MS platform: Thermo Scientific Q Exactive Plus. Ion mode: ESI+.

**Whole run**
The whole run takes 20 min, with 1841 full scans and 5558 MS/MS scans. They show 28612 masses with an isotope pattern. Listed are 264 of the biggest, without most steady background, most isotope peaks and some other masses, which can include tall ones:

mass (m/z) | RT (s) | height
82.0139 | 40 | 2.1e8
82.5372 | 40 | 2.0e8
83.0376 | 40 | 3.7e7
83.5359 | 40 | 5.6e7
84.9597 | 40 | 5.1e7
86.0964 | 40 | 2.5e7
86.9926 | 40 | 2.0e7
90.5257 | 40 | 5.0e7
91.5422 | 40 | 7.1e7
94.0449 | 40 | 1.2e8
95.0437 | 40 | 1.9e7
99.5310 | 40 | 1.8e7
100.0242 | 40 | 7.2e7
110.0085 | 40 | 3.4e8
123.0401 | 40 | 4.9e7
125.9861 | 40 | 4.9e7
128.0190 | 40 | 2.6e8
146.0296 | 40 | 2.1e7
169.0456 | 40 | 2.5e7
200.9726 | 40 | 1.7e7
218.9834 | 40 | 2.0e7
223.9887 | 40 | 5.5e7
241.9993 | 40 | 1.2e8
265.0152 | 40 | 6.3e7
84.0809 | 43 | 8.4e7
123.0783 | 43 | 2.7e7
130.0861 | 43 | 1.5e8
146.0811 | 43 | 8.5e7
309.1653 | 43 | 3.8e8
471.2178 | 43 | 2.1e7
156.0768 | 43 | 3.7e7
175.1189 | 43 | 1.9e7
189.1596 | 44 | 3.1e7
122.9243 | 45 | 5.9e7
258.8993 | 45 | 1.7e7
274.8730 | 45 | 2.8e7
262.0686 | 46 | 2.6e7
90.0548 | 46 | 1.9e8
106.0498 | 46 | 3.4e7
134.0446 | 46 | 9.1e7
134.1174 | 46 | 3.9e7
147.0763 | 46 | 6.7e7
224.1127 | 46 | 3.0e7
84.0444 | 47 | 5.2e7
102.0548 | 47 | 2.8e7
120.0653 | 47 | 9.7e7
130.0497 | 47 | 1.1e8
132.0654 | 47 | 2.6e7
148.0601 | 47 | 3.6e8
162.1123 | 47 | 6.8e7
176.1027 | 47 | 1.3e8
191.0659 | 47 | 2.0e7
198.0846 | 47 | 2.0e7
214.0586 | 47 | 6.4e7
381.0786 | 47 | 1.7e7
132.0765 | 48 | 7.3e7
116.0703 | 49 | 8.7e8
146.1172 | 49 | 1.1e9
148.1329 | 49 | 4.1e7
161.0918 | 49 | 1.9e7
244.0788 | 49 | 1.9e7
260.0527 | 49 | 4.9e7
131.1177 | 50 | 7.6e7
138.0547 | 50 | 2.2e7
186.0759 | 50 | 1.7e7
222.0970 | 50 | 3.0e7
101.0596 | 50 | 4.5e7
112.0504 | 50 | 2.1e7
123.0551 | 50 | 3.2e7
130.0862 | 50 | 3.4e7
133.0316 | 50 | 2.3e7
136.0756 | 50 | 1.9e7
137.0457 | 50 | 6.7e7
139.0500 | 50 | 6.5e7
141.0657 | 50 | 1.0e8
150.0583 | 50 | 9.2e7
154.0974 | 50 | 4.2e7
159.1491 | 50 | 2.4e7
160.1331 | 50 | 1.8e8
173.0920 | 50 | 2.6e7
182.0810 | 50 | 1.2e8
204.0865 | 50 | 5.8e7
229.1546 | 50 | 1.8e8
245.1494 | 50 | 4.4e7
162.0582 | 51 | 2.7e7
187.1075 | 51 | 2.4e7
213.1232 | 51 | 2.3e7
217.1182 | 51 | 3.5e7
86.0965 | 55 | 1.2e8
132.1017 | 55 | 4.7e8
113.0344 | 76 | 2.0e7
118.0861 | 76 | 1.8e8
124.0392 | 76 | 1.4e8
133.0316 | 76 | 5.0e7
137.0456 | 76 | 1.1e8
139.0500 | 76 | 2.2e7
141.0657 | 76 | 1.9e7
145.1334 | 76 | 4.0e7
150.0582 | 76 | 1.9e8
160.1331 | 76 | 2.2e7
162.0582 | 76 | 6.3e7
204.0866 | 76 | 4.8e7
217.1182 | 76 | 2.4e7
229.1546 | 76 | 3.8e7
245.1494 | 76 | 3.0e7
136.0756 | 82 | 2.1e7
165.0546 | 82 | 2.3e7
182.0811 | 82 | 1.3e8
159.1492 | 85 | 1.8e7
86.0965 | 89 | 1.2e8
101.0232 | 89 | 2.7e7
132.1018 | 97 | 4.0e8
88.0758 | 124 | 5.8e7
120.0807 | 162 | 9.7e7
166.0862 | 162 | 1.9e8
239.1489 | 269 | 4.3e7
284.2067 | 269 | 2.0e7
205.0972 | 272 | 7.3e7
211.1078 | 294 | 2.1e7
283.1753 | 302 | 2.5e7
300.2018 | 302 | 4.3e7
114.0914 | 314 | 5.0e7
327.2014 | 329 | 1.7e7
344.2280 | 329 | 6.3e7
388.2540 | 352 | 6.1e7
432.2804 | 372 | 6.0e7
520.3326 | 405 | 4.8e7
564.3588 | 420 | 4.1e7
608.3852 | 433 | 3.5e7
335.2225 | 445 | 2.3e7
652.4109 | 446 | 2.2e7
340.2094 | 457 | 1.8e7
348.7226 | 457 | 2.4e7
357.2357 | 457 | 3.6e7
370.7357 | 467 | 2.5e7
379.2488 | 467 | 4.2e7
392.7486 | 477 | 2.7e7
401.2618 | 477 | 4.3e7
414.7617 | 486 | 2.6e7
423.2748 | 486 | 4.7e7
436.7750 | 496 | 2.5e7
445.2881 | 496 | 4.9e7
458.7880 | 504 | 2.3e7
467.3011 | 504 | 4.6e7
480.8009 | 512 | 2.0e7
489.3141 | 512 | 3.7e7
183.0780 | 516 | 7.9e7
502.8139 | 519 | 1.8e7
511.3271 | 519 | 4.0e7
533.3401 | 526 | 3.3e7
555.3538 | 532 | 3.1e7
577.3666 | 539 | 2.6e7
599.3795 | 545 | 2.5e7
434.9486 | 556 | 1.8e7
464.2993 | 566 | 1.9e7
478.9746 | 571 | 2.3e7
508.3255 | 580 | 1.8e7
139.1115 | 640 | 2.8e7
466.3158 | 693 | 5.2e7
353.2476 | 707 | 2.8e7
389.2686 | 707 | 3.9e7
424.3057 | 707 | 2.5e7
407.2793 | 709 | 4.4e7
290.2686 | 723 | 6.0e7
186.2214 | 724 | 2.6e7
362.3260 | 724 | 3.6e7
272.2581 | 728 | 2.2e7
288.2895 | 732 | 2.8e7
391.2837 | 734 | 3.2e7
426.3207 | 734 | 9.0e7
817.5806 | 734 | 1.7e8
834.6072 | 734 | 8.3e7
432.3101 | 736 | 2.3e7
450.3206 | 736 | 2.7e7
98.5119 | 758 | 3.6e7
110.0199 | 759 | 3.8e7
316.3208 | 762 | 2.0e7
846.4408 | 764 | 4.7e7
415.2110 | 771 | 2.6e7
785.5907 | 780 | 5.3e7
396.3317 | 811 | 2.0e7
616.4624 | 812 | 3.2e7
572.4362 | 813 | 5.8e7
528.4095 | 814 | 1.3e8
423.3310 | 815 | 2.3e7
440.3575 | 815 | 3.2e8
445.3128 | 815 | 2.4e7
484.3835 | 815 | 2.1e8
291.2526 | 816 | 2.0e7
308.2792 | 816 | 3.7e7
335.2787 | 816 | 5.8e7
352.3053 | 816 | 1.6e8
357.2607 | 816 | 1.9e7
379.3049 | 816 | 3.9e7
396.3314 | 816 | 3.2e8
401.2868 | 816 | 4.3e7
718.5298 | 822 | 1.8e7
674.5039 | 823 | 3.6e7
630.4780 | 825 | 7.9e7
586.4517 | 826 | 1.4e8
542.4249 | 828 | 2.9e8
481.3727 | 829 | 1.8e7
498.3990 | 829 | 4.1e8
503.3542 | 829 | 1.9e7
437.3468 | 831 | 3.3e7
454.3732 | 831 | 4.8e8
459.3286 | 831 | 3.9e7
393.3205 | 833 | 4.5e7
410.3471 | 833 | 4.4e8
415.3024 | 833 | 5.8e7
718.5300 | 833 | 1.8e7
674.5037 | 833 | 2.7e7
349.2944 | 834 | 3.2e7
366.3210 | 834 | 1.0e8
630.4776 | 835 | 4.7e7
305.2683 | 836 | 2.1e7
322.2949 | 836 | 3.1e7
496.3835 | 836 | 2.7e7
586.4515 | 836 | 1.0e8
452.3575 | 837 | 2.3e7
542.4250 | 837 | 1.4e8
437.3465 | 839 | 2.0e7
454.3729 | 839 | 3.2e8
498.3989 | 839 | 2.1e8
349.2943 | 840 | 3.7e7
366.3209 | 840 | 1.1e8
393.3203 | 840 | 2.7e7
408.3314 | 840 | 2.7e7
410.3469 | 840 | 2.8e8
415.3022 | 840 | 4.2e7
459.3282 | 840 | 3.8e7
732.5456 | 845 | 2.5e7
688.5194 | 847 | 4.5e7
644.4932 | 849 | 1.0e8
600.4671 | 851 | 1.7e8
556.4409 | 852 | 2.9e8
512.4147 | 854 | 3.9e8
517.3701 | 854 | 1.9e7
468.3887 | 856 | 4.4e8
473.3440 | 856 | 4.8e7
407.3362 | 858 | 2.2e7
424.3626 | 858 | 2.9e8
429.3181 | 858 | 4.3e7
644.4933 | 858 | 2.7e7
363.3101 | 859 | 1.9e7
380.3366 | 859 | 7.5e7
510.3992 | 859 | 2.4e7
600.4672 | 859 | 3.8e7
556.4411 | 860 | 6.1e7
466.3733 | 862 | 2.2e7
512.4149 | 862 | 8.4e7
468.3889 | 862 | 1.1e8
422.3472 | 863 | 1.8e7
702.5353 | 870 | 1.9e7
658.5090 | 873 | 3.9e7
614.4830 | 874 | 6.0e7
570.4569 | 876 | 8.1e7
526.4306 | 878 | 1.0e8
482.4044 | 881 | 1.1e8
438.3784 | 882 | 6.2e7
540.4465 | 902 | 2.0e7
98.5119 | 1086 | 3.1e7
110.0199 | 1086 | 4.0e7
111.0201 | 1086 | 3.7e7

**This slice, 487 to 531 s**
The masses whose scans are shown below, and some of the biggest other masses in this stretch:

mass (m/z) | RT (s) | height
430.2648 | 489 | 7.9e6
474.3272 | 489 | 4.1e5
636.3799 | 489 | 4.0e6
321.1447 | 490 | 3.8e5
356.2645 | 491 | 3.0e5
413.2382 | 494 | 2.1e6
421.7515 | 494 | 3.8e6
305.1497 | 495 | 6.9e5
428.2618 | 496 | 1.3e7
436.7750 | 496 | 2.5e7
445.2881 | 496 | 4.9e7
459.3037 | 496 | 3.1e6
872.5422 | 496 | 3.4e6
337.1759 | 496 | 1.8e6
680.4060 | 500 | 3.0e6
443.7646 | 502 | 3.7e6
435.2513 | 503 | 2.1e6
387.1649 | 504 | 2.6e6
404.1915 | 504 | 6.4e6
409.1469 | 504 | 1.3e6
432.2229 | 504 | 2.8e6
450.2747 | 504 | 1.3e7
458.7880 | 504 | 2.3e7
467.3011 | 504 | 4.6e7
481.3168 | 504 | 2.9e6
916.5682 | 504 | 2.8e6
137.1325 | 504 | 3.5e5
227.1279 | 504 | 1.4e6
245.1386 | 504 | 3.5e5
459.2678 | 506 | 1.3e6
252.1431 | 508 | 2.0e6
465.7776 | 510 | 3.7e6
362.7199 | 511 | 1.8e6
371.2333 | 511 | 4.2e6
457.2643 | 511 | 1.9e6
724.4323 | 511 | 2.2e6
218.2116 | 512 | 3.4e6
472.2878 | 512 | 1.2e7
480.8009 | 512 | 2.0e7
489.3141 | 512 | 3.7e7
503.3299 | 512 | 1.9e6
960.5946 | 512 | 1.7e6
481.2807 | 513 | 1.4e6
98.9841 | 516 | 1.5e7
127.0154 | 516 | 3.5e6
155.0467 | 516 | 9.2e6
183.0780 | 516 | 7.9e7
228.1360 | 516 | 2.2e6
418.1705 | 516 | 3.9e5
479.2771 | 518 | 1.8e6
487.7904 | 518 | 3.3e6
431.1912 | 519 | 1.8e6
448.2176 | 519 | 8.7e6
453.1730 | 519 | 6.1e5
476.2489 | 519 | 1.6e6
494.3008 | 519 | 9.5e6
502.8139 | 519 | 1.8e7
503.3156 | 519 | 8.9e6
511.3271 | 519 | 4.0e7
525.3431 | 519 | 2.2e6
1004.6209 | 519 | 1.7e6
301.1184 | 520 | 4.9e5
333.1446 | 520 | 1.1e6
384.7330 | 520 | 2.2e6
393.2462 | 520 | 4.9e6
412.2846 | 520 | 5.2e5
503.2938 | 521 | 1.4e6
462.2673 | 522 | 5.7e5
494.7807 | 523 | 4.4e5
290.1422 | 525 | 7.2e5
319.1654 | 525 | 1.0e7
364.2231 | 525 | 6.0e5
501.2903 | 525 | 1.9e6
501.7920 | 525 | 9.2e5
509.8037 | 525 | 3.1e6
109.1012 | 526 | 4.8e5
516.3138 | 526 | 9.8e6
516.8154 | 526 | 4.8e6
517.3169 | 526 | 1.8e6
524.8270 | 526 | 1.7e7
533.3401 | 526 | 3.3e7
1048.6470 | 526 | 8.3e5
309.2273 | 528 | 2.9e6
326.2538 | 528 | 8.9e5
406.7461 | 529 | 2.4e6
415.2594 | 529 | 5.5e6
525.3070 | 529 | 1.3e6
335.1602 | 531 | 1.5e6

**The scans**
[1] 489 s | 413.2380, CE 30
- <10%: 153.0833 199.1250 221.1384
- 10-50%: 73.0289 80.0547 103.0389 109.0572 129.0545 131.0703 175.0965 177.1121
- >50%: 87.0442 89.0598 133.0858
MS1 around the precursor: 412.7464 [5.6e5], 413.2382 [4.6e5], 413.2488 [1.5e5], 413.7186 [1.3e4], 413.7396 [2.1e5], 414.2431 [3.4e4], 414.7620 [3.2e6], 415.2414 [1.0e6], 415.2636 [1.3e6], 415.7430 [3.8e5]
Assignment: Ion C18H37O10+, likely [M+H]+ of C18H36O10; structure open.
Chance of each structure for C18H36O10 [M+H]+: CCOC(=O)COCCOCCOCCOCCOCCOCCOCCO 0.06 | COC(=O)CCOCCOCCOCCOCCOCCOCCOCCO 0.04 | OCCOCCOC=COCCOCCOCCOCCOCCOCCO (in silico) 0.03 | something else 0.87

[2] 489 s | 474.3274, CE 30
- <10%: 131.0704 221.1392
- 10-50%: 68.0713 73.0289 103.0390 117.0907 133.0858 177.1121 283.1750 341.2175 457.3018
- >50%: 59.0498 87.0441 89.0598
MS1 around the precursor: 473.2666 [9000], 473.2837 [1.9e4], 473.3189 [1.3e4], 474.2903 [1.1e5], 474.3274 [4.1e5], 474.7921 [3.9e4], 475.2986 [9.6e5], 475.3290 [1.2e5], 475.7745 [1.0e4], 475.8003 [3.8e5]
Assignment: Peaks explained: 89.0598 C4H9O2+, 87.0441 C4H7O2+, 59.0498 C3H7O+. Ion C21H48NO10+, likely [M+NH4]+ of C21H44O10; structure open. Likely class: Organooxygen compounds.
Chance of each structure for C21H44O10 [M+NH4]+: CC(CO)OCC(C)OCC(C)OCCOCCOCCOCCOCCOCCO (in silico) 0.12 | CC(O)COC(C)COC(C)COCCOCCOCCOCCOCCOCCO (in silico) 0.04 | something else 0.84

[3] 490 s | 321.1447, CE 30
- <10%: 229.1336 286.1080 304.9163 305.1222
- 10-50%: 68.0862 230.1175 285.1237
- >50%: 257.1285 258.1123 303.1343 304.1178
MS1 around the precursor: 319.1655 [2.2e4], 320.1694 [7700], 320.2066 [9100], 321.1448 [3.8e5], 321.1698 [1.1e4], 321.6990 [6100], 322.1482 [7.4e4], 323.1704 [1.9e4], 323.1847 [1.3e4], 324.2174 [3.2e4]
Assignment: Assigned ions: 304.1178 C16H18NO5+, 257.1285 C15H17N2O2+. Composition C16H21N2O5+; not identified further.

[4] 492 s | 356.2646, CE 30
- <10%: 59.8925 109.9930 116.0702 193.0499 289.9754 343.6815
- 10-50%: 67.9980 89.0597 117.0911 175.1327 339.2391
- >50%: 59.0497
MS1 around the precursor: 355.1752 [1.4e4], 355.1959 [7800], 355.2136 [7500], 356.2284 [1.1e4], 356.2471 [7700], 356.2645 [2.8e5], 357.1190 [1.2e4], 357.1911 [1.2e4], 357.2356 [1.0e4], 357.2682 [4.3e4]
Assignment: Ion C16H38NO7+, likely [M+NH4]+ of C16H34O7; structure open.
Chance of each structure for C16H34O7 [M+NH4]+: CC(CO)OCC(C)OCC(C)OCC(C)OCCOCCO (in silico) 0.12 | COCC(O)COC(C)COC(C)COC(C)COC(C)CO 0.05 | OCCCOCCCOCCCOCCCOCCOCCO (in silico) 0.04 | CC(O)COC(C)COC(C)COC(C)COCCOCCO 0.03 | something else 0.76

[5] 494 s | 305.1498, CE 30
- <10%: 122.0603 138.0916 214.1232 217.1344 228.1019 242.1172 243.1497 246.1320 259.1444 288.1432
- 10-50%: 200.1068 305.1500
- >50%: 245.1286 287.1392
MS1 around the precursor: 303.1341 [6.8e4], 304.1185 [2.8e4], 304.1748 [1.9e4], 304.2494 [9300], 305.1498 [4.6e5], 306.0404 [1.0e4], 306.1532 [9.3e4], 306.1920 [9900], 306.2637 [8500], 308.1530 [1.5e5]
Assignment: Assigned product ions: 287.1392 C16H19N2O3+, 245.1286 C14H17N2O2+, 200.1068 C13H14NO+. Ion C16H21N2O4+, likely [M+H]+ of C16H20N2O4; structure open.
Chance of each structure for C16H20N2O4 [M+H]+: CCC1=C(C=C2NC(=O)C(CCC(=O)O)=C2C)NC(=O)C1C 0.15 | CCC1C(=O)NC(C=C2NC(=O)C(CCC(=O)O)=C2C)=C1C 0.14 | something else 0.71

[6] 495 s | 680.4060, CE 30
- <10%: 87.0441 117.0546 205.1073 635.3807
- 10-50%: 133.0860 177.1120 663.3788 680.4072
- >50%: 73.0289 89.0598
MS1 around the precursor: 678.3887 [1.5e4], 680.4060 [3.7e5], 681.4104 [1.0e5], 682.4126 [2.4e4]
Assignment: Assigned ions: 89.0598 C4H9O2+, 73.0289 C3H5O2+. Ion C29H62NO16+, likely [M+NH4]+ of C29H58O16; structure open. Likely class: Carboxylic acids and derivatives.
Chance of each structure for C29H58O16 [M+NH4]+: O=COCCOCCOCCOCCOCCOCCOCCOCCOCCOCCOCCOCCOCCOCCO (in silico) 0.18 | O=C(O)CCOCCOCCOCCOCCOCCOCCOCCOCCOCCOCCOCCOCCOCCO 0.07 | COC(=O)COCCOCCOCCOCCOCCOCCOCCOCCOCCOCCOCCOCCOCCO 0.04 | something else 0.71

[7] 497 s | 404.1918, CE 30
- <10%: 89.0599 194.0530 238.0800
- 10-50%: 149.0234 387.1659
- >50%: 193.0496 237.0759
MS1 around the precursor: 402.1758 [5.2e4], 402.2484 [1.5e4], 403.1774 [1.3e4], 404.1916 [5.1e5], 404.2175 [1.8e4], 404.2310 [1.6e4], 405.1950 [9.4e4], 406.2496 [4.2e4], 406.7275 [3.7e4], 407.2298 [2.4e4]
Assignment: Precursor loses NH3 to 387.1659. [M+NH4]+ of C18H26O9; a weak lead is O=C(OCCOCCO)c1ccccc1C(=O)OCCOCCOCCO or something close to it.
Chance of each structure for C18H26O9 [M+NH4]+: O=C(OCCOCCO)c1ccccc1C(=O)OCCOCCOCCO 0.24 | O=C(OCCOCCO)c1ccc(C(=O)OCCOCCOCCO)cc1 (in silico) 0.03 | something else 0.73

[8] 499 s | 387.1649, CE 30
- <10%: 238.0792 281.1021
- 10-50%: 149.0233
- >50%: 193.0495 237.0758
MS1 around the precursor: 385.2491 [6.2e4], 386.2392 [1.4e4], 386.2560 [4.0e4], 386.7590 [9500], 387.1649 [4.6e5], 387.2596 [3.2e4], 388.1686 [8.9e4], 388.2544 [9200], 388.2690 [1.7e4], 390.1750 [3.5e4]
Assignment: Comes out with scan 7, and together they fit one molecule, C18H26O9, as [M+NH4]+ there and [M+H]+ here. The ion is then C18H27O9+.
Chance of each structure for C18H26O9 [M+H]+: O=C(OCCOCCO)c1ccccc1C(=O)OCCOCCOCCO 0.33 | O=C(OCCOCCO)c1ccc(C(=O)OCCOCCOCCO)cc1 (in silico) 0.09 | something else 0.58

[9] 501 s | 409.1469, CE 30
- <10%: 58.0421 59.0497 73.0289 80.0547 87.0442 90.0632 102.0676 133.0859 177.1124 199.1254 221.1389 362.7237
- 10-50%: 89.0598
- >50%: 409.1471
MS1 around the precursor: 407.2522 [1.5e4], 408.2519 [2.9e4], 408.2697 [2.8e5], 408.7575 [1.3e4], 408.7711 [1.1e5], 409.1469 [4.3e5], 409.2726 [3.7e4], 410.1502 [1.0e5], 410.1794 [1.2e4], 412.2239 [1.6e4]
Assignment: Elutes with scan 7, and the two masses fit one molecule, C18H26O9, as [M+NH4]+ there and [M+Na]+ here. So this ion is probably C18H26NaO9+.

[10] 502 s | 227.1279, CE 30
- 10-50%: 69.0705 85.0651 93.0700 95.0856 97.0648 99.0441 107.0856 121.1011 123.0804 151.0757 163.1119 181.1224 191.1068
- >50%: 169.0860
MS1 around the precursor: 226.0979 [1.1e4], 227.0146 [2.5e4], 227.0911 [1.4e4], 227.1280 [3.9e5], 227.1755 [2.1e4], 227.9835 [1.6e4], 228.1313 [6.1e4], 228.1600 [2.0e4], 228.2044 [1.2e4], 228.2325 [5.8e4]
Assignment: Fragments: 169.0860 C9H13O3+, 163.1119 C11H15O+, 107.0856 C8H11+, 97.0648 C6H9O+. Composition C12H19O4+; not identified further.

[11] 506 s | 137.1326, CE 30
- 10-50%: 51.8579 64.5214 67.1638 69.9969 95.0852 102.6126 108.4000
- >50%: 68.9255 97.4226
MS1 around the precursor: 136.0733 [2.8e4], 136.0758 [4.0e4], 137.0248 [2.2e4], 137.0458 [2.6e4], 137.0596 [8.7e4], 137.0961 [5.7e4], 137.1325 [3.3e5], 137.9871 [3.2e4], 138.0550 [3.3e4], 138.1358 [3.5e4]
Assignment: Precursor loses C3H6 to 95.0852. Composition C10H17+; not identified further. Much of the strong signal is not assigned to this ion.

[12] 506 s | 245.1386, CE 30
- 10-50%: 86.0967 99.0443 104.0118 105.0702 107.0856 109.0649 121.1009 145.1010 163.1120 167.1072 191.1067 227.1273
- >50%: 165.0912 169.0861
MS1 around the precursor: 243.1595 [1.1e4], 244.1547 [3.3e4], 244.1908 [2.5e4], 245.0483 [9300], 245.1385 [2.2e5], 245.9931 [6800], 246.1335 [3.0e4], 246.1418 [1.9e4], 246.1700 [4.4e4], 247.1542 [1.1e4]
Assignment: Peaks explained: 191.1067 C12H15O2+, 169.0861 C9H13O3+, 165.0912 C10H13O2+, 163.1120 C11H15O+, 121.1009 C9H13+, 107.0856 C8H11+. Level 4: C12H20O5 | [M+H]+.

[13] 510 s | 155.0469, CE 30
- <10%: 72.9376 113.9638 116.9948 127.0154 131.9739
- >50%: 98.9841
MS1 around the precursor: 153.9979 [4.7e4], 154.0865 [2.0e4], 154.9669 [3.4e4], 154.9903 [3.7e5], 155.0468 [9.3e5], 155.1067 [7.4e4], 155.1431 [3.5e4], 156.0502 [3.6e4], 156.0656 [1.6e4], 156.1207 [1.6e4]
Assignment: Composition C4H12O4P+; not identified further. Possibly formed in the source.

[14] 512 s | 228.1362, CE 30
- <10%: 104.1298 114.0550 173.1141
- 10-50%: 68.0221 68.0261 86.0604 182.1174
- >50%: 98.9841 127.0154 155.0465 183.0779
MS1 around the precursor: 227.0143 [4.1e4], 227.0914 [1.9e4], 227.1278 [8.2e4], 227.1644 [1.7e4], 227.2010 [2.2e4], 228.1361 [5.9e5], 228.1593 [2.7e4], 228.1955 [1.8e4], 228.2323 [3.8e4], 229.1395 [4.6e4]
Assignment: Ion C8H23NO4P+, likely [M+NH4]+ of C8H19O4P; structure open.
Chance of each structure for C8H19O4P [M+NH4]+: butyl diethyl phosphate, CCCCOP(=O)(OCC)OCC 0.40 | diethyl 2-methylpropyl phosphate, CCOP(=O)(OCC)OCC(C)C 0.03 | something else 0.57

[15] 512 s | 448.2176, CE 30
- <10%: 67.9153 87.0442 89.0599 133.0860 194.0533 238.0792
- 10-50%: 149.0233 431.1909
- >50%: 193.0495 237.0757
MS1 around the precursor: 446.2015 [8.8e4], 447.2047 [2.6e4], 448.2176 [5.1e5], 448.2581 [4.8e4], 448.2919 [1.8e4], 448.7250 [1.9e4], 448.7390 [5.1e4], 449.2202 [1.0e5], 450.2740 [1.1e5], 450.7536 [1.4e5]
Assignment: Precursor loses NH3 to 431.1909. [M+NH4]+ of C20H30O10; a weak lead is O=C(OCCOCCOCCO)c1ccc(C(=O)OCCOCCOCCO)cc1 or something close to it.
Chance of each structure for C20H30O10 [M+NH4]+: O=C(OCCOCCOCCO)c1ccc(C(=O)OCCOCCOCCO)cc1 0.18 | O=C(OCCOCCOCCO)c1ccccc1C(=O)OCCOCCOCCO 0.15 | something else 0.67

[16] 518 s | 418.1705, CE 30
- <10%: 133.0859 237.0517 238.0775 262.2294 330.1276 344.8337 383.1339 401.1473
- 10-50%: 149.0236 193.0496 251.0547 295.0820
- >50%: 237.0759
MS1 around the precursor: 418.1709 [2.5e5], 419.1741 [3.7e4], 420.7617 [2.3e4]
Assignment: Ion C18H28NO10+, likely [M+NH4]+ of C18H24O10; structure open.

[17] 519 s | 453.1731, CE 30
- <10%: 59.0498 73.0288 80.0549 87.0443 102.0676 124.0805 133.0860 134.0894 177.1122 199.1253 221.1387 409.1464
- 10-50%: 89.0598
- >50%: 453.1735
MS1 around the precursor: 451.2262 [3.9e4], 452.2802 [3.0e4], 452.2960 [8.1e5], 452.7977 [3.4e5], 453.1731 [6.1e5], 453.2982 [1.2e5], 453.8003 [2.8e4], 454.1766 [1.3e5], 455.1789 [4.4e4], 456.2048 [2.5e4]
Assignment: Comes out with scan 15, and the two masses fit one molecule, C20H30O10, as [M+NH4]+ there and [M+Na]+ here. The ion is then C20H30NaO10+.

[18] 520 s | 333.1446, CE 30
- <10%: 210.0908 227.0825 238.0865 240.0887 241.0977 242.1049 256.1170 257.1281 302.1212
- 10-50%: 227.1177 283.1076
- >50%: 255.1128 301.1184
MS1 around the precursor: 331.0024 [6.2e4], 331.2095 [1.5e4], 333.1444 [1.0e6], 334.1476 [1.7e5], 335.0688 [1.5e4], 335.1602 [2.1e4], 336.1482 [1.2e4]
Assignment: Assigned product ions: 301.1184 C16H17N2O4+, 255.1128 C15H15N2O2+. Ion C17H21N2O5+, likely [M+H]+ of C17H20N2O5; structure open.

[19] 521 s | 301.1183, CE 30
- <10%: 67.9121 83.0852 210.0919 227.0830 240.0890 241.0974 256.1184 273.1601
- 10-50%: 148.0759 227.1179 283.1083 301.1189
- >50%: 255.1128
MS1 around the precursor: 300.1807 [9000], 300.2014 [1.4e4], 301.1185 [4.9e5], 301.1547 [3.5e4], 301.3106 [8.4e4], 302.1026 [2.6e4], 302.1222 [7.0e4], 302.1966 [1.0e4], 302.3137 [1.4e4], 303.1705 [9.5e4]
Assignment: Comes out with scan 18, which has this ion among its fragments, so it may be a piece broken off in the ion source. Going by this scan only: Peaks explained: 255.1128 C15H15N2O2+, 227.1179 C14H15N2O+, 148.0759 C9H10NO+. Composition C16H17N2O4+; not identified further.

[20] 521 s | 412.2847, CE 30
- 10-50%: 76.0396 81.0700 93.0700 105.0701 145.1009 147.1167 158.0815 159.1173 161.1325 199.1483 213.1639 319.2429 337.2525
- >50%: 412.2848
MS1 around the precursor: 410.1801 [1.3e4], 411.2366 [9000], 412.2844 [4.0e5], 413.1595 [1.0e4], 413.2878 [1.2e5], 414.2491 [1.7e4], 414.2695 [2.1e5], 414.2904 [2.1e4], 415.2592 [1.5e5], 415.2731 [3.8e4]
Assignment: Assigned ions: 337.2525 C24H33O+, 199.1483 C15H19+, 161.1325 C12H17+, 76.0396 C2H6NO2+. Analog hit: Glycoursodeoxycholic acid | CC(CCC(=O)NCC(=O)O)C1CCC2C3C(O)CC4CC(O)CCC4(C)C3CCC12C | [M+H-2H2O]+ | delta -2.0157 | -H2. (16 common, 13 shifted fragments) That gives C26H38NO3+. The formula is firmer than the structure.

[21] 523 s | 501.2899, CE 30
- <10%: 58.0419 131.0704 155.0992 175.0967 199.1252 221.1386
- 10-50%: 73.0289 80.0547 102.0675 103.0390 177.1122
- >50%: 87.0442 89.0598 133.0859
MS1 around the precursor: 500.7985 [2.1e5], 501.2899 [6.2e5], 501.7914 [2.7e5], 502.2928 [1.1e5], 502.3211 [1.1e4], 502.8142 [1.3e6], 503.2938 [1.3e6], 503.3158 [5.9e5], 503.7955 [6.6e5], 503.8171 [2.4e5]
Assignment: Ion formula probably C22H45O12+. Another ion of the same compound would help confirm this.

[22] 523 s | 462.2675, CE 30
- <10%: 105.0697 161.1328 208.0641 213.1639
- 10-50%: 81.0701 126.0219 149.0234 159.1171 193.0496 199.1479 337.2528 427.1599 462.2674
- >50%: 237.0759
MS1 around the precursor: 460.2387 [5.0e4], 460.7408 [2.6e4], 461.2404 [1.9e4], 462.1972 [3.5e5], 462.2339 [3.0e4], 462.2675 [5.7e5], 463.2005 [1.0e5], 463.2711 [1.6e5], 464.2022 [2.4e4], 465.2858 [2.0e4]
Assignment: Low-mass fragments fit 161.1328 C12H17+, 159.1171 C12H15+, 105.0697 C8H9+, 81.0701 C6H9+. No confident formula. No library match.

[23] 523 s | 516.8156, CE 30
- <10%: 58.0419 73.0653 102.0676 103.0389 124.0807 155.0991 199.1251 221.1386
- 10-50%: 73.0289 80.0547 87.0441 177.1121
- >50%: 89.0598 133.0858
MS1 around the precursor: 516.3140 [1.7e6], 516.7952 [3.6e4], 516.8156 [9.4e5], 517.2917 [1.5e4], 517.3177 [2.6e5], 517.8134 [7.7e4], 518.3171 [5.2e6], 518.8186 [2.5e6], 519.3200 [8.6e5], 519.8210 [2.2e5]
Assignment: Low-mass fragments fit 89.0598 C4H9O2+, 87.0441 C4H7O2+, 73.0289 C3H5O2+. Commonly read as 89.0598 (polyethylene glycol unit), though other structures fit. No confident formula. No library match. The spectrum may be mixed.

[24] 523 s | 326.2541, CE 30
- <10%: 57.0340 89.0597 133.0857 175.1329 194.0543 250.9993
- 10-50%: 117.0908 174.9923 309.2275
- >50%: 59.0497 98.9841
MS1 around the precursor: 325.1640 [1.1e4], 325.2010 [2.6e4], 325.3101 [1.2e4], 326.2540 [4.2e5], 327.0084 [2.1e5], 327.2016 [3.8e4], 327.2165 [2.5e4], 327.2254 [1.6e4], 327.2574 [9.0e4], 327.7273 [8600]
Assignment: Precursor loses NH3 to 309.2275. Composition C15H36NO6+; not identified further. Much of the strong signal is not assigned to this ion.

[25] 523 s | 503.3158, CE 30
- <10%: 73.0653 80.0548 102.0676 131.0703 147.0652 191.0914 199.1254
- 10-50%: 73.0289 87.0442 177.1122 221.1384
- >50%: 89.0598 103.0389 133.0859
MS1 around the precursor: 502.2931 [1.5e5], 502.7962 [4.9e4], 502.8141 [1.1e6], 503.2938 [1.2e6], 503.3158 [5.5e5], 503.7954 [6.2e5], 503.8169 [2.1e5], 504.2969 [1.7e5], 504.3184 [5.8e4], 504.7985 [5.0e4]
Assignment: Low-mass fragments fit 131.0703 C6H11O3+, 103.0389 C4H7O3+, 89.0598 C4H9O2+, 87.0442 C4H7O2+, 73.0289 C3H5O2+. Commonly read as 89.0598 (polyethylene glycol unit), though other structures fit. No confident formula. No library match. The spectrum may be mixed.

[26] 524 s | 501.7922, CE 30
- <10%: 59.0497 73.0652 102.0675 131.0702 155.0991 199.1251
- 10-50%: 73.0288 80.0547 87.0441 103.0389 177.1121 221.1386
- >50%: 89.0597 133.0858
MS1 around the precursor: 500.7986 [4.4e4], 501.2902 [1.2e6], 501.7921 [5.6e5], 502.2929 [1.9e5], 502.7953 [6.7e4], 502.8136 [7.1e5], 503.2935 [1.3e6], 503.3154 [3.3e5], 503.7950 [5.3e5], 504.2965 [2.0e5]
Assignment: Low-mass fragments fit 131.0702 C6H11O3+, 103.0389 C4H7O3+, 89.0597 C4H9O2+, 87.0441 C4H7O2+, 73.0288 C3H5O2+. Commonly read as 89.0597 (polyethylene glycol unit), though other structures fit. No confident formula. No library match. The spectrum may be mixed.

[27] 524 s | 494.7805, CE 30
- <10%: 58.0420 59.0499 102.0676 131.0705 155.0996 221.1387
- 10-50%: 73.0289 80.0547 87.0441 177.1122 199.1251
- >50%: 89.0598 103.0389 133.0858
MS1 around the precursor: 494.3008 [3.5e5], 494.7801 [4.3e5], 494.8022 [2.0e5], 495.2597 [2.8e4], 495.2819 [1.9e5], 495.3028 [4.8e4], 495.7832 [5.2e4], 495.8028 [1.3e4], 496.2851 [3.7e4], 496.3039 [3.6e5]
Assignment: Low-mass fragments fit 131.0705 C6H11O3+, 103.0389 C4H7O3+, 89.0598 C4H9O2+, 87.0441 C4H7O2+, 73.0289 C3H5O2+. Commonly read as 89.0598 (polyethylene glycol unit), though other structures fit. No confident formula. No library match. The spectrum may be mixed.

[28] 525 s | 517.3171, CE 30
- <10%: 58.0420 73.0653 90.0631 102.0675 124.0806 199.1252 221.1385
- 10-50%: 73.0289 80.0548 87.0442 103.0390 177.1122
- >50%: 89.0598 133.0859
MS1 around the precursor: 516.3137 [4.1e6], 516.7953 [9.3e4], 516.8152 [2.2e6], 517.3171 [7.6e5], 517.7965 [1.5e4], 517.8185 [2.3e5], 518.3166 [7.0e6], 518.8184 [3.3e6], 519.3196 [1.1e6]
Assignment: Low-mass fragments fit 103.0390 C4H7O3+, 89.0598 C4H9O2+, 87.0442 C4H7O2+, 73.0653 C4H9O+, 73.0289 C3H5O2+. Commonly read as 89.0598 (polyethylene glycol unit), though other structures fit. No confident formula. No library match. The spectrum may be mixed.

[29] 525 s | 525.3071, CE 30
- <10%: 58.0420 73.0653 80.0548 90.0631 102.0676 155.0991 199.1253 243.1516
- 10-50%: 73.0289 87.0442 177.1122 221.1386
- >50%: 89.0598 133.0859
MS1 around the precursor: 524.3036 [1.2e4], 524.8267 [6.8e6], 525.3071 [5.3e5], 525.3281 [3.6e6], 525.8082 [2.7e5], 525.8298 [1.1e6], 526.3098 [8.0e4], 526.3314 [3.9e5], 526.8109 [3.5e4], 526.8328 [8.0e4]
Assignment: Low-mass fragments fit 89.0598 C4H9O2+, 87.0442 C4H7O2+, 73.0289 C3H5O2+. Commonly read as 89.0598 (polyethylene glycol unit), though other structures fit. No confident formula. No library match. The spectrum may be mixed.

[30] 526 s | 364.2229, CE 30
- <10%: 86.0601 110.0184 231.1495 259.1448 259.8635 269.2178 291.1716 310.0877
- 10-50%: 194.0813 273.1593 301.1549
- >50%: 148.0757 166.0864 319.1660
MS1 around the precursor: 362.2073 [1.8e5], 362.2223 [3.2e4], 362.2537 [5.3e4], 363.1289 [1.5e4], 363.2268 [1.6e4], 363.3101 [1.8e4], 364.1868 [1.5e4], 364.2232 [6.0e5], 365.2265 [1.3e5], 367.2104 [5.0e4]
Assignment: Precursor loses C2H7N to 319.1660, C3H9NO2 to 273.1593. Ranked ion formulas (unconfirmed): C19H30N3O4+ 0.90. If right, neutral C19H29N3O4, [M+H]+. Assuming C19H30N3O4+: assigned ions: 319.1660 C17H23N2O4+, 301.1549 C17H21N2O3+, 273.1593 C16H21N2O2+, 194.0813 C10H12NO3+, 166.0864 C9H12NO2+, 148.0757 C9H10NO+. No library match.

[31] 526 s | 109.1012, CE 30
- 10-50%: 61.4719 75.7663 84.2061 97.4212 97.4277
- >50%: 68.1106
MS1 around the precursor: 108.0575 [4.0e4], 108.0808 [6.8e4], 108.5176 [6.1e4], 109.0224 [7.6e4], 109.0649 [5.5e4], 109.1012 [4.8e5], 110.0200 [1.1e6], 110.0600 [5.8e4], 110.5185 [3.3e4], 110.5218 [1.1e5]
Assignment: Ion formula probably C8H13+. Possibly formed in the source. Much of the strong signal is not assigned to this ion.

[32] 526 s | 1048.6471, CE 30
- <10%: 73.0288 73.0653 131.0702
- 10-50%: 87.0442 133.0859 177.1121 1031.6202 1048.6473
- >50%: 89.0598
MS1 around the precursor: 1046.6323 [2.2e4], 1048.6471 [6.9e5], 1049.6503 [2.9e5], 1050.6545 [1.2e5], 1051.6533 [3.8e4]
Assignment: Precursor loses NH3 to 1031.6202. Peaks explained: 1031.6202 C46H95O24+, 177.1121 C8H17O4+, 89.0598 C4H9O2+, 87.0442 C4H7O2+. Tentatively OCCOCCOCCOCCOCCOCCOCCOCCOCCOCCOCCOCCOCCOCCOCCOCCOCCOCCOCCOCCOCCOCCOCCO (C46H94O24, [M+NH4]+).
Chance of each structure for C46H94O24 [M+NH4]+: OCCOCCOCCOCCOCCOCCOCCOCCOCCOCCOCCOCCOCCOCCOCCOCCOCCOCCOCCOCCOCCOCCOCCO 0.66 | something else 0.34

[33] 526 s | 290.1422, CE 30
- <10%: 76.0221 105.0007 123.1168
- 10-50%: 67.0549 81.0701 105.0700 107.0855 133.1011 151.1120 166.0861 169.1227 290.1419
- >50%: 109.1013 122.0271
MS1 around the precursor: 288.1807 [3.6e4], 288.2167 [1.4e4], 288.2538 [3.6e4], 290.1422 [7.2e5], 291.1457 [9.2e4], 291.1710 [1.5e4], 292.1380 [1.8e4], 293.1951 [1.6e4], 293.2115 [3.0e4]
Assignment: Assigned product ions: 151.1120 C10H15O+, 122.0271 C3H8NO2S+, 109.1013 C8H13+. Ion C13H24NO4S+, likely [M+H]+ of C13H23NO4S; structure open.

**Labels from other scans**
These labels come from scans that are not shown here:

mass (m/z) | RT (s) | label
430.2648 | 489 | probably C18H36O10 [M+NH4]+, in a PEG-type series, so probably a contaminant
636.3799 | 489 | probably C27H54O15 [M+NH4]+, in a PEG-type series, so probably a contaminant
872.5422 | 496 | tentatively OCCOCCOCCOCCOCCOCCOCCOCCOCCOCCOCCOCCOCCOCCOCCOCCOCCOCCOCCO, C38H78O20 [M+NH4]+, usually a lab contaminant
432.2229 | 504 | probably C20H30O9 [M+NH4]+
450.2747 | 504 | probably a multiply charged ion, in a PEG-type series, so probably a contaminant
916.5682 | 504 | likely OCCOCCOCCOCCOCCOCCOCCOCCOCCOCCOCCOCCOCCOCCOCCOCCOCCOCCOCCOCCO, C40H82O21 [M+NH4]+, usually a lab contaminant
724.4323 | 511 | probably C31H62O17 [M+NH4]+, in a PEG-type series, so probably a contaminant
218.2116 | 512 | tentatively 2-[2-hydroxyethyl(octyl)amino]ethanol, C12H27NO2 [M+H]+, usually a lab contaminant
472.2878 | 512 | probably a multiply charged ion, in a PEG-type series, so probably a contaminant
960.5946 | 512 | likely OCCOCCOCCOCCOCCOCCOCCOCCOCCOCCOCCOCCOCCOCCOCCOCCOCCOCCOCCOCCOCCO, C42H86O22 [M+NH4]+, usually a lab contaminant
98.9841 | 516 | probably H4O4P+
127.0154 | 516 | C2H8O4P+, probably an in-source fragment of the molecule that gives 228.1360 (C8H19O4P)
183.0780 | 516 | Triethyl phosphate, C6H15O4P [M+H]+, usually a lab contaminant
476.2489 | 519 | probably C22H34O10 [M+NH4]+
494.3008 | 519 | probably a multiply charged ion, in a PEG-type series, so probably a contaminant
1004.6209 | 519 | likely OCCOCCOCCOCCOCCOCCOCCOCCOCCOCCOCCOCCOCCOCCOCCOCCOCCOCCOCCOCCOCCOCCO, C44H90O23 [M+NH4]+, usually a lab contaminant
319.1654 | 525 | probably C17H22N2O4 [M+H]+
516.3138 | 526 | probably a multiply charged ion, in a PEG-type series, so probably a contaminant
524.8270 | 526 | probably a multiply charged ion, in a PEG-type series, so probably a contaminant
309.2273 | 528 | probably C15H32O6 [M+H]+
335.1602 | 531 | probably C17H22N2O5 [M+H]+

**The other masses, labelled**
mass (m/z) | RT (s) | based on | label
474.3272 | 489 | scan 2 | probably C21H44O10 [M+NH4]+
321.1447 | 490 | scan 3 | C16H21N2O5+
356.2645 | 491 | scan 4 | probably C16H34O7 [M+NH4]+
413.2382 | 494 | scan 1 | probably C18H36O10 [M+H]+
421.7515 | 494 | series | likely a PEG-type polymer or detergent, one of a series with steps of C2H4O
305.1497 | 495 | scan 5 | probably C16H20N2O4 [M+H]+
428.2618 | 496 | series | likely a PEG-type polymer or detergent, one of a series with steps of C2H4O
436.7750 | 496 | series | likely a PEG-type polymer or detergent, one of a series with steps of C2H4O
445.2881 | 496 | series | likely a PEG-type polymer or detergent, one of a series with steps of C2H4O
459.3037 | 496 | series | likely a PEG-type polymer or detergent, one of a series with steps of C2H4O
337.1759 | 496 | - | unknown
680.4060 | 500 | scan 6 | probably C29H58O16 [M+NH4]+, in a PEG-type series, so probably a contaminant
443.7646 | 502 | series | likely a PEG-type polymer or detergent, one of a series with steps of C2H4O
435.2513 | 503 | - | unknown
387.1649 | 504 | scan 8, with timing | probably [M+H]+ of the molecule that gives 404.1915 (tentatively O=C(OCCOCCO)c1ccccc1C(=O)OCCOCCOCCO or an isomer), usually a lab contaminant
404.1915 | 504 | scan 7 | tentatively O=C(OCCOCCO)c1ccccc1C(=O)OCCOCCOCCO or an isomer, C18H26O9 [M+NH4]+, usually a lab contaminant
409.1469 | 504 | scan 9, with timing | probably [M+Na]+ of the molecule that gives 404.1915 (tentatively O=C(OCCOCCO)c1ccccc1C(=O)OCCOCCOCCO or an isomer), usually a lab contaminant
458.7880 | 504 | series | likely a PEG-type polymer or detergent, one of a series with steps of C2H4O
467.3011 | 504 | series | likely a PEG-type polymer or detergent, one of a series with steps of C2H4O
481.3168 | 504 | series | likely a PEG-type polymer or detergent, one of a series with steps of C2H4O
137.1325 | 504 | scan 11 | probably C10H17+ (the spectrum may be mixed)
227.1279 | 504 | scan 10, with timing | probably [M+H-H2O]+ of the molecule that gives 245.1386 (C12H20O5)
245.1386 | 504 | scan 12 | probably C12H20O5 [M+H]+
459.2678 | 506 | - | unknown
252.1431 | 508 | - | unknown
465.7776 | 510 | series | likely a PEG-type polymer or detergent, one of a series with steps of C2H4O
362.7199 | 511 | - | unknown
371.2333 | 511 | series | likely a PEG-type polymer or detergent, one of a series with steps of C2H4O
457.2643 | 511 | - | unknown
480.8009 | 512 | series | likely a PEG-type polymer or detergent, one of a series with steps of C2H4O
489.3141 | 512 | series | likely a PEG-type polymer or detergent, one of a series with steps of C2H4O
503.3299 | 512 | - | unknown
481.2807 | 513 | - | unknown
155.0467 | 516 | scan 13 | C4H12O4P+
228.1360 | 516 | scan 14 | probably C8H19O4P [M+NH4]+
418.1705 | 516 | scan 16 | probably C18H24O10 [M+NH4]+
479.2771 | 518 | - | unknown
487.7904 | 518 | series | likely a PEG-type polymer or detergent, one of a series with steps of C2H4O
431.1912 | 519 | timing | probably [M+H]+ of the molecule that gives 448.2176 (tentatively O=C(OCCOCCOCCO)c1ccc(C(=O)OCCOCCOCCO)cc1 or an isomer), usually a lab contaminant
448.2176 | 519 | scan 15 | tentatively O=C(OCCOCCOCCO)c1ccc(C(=O)OCCOCCOCCO)cc1 or an isomer, C20H30O10 [M+NH4]+, usually a lab contaminant
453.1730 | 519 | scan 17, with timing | probably [M+Na]+ of the molecule that gives 448.2176 (tentatively O=C(OCCOCCOCCO)c1ccc(C(=O)OCCOCCOCCO)cc1 or an isomer), usually a lab contaminant
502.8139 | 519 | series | likely a PEG-type polymer or detergent, one of a series with steps of C2H4O
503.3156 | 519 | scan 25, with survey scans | probably an isotope peak of 502.8139
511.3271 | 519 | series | likely a PEG-type polymer or detergent, one of a series with steps of C2H4O
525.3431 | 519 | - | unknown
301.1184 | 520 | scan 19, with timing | C16H17N2O4+, probably an in-source fragment of the molecule that gives 333.1446 (C17H20N2O5)
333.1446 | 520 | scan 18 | probably C17H20N2O5 [M+H]+
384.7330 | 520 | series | likely a PEG-type polymer or detergent, one of a series with steps of C2H4O
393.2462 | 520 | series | likely a PEG-type polymer or detergent, one of a series with steps of C2H4O
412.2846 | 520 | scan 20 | C26H38NO3+
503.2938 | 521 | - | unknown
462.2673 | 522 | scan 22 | unknown
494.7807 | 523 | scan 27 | unknown
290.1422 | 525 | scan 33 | probably C13H23NO4S [M+H]+
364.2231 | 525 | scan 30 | unknown
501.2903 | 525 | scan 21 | tentatively C22H45O12+
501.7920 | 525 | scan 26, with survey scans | probably an isotope peak of 501.2903
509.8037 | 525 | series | likely a PEG-type polymer or detergent, one of a series with steps of C2H4O
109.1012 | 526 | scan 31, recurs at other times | tentatively C8H13+ (the spectrum may be mixed) (perhaps background, or a peak's tail)
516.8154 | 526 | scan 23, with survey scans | probably an isotope peak of 516.3138
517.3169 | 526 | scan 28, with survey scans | probably an isotope peak of 516.3138
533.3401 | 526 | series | likely a PEG-type polymer or detergent, one of a series with steps of C2H4O
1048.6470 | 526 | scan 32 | tentatively OCCOCCOCCOCCOCCOCCOCCOCCOCCOCCOCCOCCOCCOCCOCCOCCOCCOCCOCCOCCOCCOCCOCCO, C46H94O24 [M+NH4]+, usually a lab contaminant
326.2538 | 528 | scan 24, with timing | probably [M+NH4]+ of the molecule that gives 309.2273 (C15H32O6)
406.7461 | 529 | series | likely a PEG-type polymer or detergent, one of a series with steps of C2H4O
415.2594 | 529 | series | likely a PEG-type polymer or detergent, one of a series with steps of C2H4O
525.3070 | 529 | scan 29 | unknown

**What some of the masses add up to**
- At 504 s, 3 masses probably come from one molecule, tentatively O=C(OCCOCCO)c1ccccc1C(=O)OCCOCCOCCO or an isomer (C18H26O9), usually a lab contaminant: 404.1915 [M+NH4]+, 387.1649 [M+H]+ and 409.1469 [M+Na]+.
- At 504 s, 2 masses probably come from one molecule, C12H20O5: 245.1386 [M+H]+ and 227.1279 [M+H-H2O]+.
- At 516 s, 2 masses probably come from one molecule, C8H19O4P: 228.1360 [M+NH4]+ and 127.0154 fragment.
- At 519 s, 3 masses probably come from one molecule, tentatively O=C(OCCOCCOCCO)c1ccc(C(=O)OCCOCCOCCO)cc1 or an isomer (C20H30O10), usually a lab contaminant: 448.2176 [M+NH4]+, 431.1912 [M+H]+ and 453.1730 [M+Na]+.
- At 520 s, 2 masses probably come from one molecule, C17H20N2O5: 333.1446 [M+H]+ and 301.1184 fragment.
- At 528 s, 2 masses probably come from one molecule, C15H32O6: 309.2273 [M+H]+ and 326.2538 [M+NH4]+.